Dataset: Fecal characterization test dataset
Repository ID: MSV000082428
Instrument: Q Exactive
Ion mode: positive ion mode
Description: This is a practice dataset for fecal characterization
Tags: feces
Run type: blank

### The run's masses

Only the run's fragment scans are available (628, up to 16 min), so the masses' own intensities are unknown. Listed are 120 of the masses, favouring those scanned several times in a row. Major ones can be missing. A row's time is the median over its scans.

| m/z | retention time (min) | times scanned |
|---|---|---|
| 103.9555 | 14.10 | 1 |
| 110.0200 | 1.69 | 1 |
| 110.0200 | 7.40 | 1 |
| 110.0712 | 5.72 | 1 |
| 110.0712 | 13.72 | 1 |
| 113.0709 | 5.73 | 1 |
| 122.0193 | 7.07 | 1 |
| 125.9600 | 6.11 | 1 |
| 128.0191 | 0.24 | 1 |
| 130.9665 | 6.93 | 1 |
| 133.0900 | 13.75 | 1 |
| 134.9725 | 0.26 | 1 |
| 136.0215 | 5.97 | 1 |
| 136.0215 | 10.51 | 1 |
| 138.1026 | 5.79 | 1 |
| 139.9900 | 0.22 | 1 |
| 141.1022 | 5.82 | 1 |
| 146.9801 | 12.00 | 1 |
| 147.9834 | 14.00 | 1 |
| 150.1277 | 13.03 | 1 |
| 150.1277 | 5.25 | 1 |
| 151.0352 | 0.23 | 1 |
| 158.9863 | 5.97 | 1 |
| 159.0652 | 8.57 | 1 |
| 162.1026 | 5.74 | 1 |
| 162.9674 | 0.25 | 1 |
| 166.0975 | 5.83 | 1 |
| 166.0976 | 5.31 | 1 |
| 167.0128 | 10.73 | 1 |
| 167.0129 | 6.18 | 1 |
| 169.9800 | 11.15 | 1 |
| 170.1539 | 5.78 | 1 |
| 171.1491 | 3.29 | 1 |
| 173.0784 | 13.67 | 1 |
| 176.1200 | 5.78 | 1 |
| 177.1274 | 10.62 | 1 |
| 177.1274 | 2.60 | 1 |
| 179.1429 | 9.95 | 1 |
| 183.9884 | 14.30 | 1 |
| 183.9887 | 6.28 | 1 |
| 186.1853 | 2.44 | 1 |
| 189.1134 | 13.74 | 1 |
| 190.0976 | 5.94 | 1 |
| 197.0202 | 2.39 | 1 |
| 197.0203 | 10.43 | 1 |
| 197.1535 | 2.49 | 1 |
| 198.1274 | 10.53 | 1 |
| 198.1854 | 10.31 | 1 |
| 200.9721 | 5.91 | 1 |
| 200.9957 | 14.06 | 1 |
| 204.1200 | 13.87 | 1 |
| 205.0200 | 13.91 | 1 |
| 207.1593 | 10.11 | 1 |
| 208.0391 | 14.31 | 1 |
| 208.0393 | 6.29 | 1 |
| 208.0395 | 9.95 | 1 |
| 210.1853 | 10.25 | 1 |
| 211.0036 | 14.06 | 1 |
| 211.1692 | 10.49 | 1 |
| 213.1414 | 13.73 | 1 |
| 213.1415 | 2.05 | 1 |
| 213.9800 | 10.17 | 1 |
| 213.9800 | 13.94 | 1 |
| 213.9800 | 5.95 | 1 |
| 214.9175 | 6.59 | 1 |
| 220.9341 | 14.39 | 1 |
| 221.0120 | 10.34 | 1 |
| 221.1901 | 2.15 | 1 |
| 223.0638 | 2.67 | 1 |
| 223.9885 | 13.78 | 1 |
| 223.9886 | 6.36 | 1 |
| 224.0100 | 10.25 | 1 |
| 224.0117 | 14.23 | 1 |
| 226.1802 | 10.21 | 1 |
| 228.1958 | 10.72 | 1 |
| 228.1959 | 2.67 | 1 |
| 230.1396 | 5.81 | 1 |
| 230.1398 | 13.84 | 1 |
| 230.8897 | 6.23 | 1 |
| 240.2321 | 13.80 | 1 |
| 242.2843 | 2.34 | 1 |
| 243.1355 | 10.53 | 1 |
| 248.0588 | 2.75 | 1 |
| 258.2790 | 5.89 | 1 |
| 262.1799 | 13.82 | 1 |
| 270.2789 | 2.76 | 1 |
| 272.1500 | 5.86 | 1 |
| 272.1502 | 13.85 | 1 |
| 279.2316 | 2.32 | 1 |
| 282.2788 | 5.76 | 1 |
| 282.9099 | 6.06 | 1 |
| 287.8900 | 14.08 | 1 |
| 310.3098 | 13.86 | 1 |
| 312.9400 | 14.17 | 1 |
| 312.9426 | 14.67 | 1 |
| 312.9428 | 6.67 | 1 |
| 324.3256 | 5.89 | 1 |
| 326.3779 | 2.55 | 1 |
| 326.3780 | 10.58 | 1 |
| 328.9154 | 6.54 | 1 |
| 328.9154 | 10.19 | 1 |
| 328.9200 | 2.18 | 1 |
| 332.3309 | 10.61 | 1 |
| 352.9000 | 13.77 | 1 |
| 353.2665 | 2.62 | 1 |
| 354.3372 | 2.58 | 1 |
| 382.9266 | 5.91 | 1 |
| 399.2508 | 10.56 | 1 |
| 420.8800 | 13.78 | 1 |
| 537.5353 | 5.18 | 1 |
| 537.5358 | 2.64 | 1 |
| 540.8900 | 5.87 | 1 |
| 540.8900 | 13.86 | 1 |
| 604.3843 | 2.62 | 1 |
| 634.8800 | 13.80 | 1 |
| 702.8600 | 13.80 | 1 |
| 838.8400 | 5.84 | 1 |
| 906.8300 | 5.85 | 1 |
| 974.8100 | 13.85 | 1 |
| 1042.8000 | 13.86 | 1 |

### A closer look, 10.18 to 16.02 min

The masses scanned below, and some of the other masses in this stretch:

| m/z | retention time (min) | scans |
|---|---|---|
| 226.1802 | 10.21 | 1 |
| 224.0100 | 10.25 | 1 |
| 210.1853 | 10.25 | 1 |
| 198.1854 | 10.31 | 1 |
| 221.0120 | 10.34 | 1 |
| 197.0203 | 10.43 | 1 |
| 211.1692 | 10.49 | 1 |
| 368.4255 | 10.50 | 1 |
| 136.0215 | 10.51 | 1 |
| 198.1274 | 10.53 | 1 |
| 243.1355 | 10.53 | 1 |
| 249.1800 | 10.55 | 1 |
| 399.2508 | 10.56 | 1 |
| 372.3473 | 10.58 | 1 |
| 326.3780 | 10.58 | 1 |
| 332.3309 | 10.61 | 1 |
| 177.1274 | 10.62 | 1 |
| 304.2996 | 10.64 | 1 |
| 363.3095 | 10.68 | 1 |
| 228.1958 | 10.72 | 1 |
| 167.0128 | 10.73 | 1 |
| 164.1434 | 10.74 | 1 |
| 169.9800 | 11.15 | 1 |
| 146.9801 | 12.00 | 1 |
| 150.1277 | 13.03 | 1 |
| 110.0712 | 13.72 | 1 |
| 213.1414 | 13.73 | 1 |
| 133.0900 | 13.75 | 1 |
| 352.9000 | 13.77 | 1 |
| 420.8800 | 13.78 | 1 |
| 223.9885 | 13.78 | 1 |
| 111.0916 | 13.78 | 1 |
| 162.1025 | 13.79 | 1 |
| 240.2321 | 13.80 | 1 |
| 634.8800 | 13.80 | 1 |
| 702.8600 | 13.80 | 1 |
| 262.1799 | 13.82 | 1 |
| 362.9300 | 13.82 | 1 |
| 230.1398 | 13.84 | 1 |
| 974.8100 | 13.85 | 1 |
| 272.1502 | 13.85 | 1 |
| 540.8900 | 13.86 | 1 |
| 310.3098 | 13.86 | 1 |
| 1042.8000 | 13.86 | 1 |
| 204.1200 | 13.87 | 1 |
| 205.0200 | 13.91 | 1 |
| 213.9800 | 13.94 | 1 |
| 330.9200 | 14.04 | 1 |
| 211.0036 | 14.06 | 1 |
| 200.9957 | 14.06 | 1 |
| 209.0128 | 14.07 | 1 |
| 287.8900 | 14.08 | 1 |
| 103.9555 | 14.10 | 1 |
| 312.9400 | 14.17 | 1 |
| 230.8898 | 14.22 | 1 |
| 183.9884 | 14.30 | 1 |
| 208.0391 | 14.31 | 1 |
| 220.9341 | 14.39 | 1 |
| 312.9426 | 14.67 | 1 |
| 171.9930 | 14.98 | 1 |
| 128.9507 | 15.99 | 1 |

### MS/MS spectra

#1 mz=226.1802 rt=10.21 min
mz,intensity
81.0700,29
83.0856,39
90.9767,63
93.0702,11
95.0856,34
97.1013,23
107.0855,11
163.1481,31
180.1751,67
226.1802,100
Ion formula probably C13H24NO2+.
Peak assignments:
m/z 226.1802 precursor
m/z 180.1751 C12H22N+ (loss of CH2O2)
m/z 163.1481 C12H19+ (loss of CH5NO2)
m/z 107.0855 C8H11+ (loss of C5H13NO2)
m/z 97.1013 C7H13+ (loss of C6H11NO2)
m/z 95.0856 C7H11+ (loss of C6H13NO2)
m/z 93.0702 C7H9+ (loss of C6H15NO2)
m/z 83.0856 C6H11+ (loss of C7H13NO2)
m/z 81.0700 C6H9+ (loss of C7H15NO2)

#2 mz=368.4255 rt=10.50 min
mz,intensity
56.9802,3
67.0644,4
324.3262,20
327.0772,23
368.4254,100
Ion formula probably C25H54N+. This scan alone may not settle the call.

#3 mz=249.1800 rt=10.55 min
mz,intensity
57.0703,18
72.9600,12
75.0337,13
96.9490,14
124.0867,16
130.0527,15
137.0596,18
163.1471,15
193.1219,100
No formula scored well. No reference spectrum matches.

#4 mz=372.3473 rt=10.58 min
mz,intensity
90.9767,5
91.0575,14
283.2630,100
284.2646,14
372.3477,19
Ranked ion formulas (unconfirmed): C22H46NO3+, score 0.65. If right, neutral C22H45NO3, [M+H]+. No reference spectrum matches.

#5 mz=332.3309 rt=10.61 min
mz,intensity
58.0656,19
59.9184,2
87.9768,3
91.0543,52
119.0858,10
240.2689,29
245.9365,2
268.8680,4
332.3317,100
Ion formula C23H42N+; adduct and structure open.
Peak assignments:
m/z 332.3317 precursor
m/z 240.2689 C16H34N+ (loss of C7H8)
m/z 119.0858 C9H11+
m/z 91.0543 C7H7+
m/z 58.0656 C3H8N+

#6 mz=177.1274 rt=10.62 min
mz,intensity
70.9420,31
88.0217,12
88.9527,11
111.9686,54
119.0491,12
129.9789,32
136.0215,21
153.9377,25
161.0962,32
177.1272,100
Ion formula probably C12H17O+. Some main peaks are unassigned, so the spectrum may be mixed.

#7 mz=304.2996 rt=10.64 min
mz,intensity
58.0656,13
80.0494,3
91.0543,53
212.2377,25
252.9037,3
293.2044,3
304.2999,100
Ion formula C21H38N+; adduct and structure open. Class: Benzene and substituted derivatives.
Peak assignments:
m/z 304.2999 precursor
m/z 212.2377 C14H30N+ (loss of C7H8)
m/z 91.0543 C7H7+
m/z 80.0494 C5H6N+
m/z 58.0656 C3H8N+

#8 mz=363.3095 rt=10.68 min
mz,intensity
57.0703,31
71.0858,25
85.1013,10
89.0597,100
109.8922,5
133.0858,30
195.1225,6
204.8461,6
Tentative: 3,6,9,12-Tetraoxatetracosan-1-ol (C20H42O5, [M+H]+), CCCCCCCCCCCCOCCOCCOCCOCCO, or a close isomer. The spectrum does not place double bonds or branches.
Peak assignments:
m/z 195.1225 C8H19O5+ (loss of C12H24)
m/z 85.1013 C6H13+
m/z 71.0858 C5H11+
m/z 57.0703 C4H9+

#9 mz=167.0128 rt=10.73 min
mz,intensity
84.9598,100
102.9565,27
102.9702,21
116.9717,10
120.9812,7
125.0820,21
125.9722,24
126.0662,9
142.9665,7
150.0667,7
Reads as inorganic or metal-containing ion.

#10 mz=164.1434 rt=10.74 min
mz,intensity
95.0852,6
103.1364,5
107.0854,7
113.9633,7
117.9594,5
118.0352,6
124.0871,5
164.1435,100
Ion formula probably C11H18N+.

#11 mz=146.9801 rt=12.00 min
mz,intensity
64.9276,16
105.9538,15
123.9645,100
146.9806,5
Likely magnesium adduct ion: MgC2H4N2O2Cl+.

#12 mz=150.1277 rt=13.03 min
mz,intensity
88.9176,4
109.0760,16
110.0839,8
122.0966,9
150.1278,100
Ion formula C10H16N+; adduct and structure open.

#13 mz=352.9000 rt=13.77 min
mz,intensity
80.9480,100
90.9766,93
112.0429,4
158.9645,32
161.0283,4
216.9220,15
Reads as inorganic or metal-containing ion.

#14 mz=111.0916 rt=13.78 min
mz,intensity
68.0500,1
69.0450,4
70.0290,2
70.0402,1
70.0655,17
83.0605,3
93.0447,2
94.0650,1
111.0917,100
Ion formula C6H11N2+; adduct and structure open.
Peak assignments:
m/z 111.0917 precursor
m/z 94.0650 C6H8N+ (loss of NH3)
m/z 83.0605 C4H7N2+ (loss of C2H4)
m/z 70.0655 C4H8N+ (loss of C2H3N)
m/z 69.0450 C3H5N2+ (loss of C3H6)
m/z 68.0500 C4H6N+ (loss of C2H5N)

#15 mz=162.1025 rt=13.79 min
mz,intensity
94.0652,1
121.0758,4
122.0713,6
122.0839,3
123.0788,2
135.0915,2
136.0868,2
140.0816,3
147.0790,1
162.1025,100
Ion formula C9H12N3+; adduct and structure open.
Peak assignments:
m/z 162.1025 precursor
m/z 147.0790 C8H9N3+•
m/z 136.0868 C7H10N3+ (loss of C2H2)
m/z 135.0915 C8H11N2+ (loss of HCN)
m/z 123.0788 C6H9N3+•
m/z 122.0839 C7H10N2+•
m/z 122.0713 C6H8N3+ (loss of C3H4)
m/z 121.0758 C7H9N2+ (loss of C2H3N)
m/z 94.0652 C6H8N+ (loss of C3H4N2)

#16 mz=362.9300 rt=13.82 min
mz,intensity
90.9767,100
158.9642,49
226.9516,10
Reads as salt cluster ion.

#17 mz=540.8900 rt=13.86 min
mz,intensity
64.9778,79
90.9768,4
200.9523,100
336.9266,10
Reads as inorganic or metal-containing ion.

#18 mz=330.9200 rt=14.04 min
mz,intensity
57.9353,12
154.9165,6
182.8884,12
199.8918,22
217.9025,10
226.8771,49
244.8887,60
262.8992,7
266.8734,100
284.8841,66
Reads as inorganic or metal-containing ion.

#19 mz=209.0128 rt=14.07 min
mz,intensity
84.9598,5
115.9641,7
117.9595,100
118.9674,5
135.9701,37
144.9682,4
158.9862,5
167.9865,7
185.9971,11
Reads as inorganic or metal-containing ion.

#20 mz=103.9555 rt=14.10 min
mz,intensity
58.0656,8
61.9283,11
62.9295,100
Reads as inorganic or metal-containing ion.

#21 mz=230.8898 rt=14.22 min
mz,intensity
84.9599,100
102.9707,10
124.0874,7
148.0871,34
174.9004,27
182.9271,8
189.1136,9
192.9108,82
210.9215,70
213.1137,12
Reads as inorganic or metal-containing ion.

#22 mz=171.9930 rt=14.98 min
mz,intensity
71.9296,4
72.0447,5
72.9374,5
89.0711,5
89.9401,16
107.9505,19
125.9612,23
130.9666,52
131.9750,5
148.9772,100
Reads as inorganic or metal-containing ion.

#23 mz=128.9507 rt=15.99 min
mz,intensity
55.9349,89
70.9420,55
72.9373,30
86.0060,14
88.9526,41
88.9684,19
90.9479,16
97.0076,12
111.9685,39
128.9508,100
Reads as inorganic or metal-containing ion.

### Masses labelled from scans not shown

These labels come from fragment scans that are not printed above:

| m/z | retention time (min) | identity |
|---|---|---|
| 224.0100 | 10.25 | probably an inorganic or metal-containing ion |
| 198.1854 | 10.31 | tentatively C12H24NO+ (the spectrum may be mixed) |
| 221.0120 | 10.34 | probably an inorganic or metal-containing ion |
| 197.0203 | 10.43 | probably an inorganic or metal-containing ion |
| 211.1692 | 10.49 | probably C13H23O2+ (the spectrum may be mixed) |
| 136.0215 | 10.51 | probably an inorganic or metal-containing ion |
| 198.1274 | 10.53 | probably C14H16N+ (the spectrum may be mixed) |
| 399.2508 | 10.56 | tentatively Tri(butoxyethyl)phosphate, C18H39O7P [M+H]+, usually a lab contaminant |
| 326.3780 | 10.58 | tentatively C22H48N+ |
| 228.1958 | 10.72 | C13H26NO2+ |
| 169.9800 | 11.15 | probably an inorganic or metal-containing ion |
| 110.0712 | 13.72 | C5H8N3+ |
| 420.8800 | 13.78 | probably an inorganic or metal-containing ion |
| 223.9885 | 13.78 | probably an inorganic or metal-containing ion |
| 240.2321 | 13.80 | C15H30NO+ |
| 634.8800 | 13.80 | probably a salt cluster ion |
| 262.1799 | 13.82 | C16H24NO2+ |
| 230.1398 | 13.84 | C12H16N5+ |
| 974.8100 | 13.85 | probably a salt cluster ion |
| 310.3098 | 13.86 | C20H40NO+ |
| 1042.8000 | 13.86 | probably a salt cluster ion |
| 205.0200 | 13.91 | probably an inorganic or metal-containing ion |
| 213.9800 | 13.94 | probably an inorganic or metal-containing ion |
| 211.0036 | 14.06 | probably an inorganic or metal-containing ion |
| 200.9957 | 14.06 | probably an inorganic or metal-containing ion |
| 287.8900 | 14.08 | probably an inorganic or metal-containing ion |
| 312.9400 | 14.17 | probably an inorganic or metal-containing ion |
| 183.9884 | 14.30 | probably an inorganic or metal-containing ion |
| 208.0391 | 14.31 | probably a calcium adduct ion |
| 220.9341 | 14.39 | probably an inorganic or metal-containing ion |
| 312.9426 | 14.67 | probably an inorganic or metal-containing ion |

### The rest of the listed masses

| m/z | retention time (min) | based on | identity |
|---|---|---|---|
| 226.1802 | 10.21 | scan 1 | tentatively C13H24NO2+ |
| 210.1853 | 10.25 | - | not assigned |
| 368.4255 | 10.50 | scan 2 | tentatively C25H54N+ |
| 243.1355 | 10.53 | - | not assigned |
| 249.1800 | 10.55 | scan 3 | not assigned |
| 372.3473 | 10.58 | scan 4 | not assigned |
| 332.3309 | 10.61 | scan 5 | C23H42N+ |
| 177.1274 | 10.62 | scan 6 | tentatively C12H17O+ (the spectrum may be mixed) |
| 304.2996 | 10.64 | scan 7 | C21H38N+ |
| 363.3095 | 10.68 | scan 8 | tentatively 3,6,9,12-Tetraoxatetracosan-1-ol or an isomer, C20H42O5 [M+H]+, usually a lab contaminant |
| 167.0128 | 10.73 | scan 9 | probably an inorganic or metal-containing ion |
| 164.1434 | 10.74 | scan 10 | tentatively C11H18N+ |
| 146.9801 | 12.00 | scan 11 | probably a magnesium adduct ion |
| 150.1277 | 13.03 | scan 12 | probably C10H16N+ |
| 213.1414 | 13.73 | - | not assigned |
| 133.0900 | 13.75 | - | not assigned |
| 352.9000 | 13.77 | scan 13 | probably an inorganic or metal-containing ion |
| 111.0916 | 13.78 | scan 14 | C6H11N2+ |
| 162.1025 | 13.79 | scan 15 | C9H12N3+ |
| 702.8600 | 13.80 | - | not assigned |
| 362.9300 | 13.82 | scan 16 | probably a salt cluster ion |
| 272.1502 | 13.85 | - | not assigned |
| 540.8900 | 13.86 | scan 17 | probably an inorganic or metal-containing ion |
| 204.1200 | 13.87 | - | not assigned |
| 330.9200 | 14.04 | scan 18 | probably an inorganic or metal-containing ion |
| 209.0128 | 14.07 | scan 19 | probably an inorganic or metal-containing ion |
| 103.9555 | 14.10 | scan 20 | probably an inorganic or metal-containing ion |
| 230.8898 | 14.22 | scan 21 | probably an inorganic or metal-containing ion |
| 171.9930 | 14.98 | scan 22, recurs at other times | probably an inorganic or metal-containing ion (perhaps background, or a peak's tail) |
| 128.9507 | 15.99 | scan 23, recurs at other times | probably an inorganic or metal-containing ion (perhaps background, or a peak's tail) |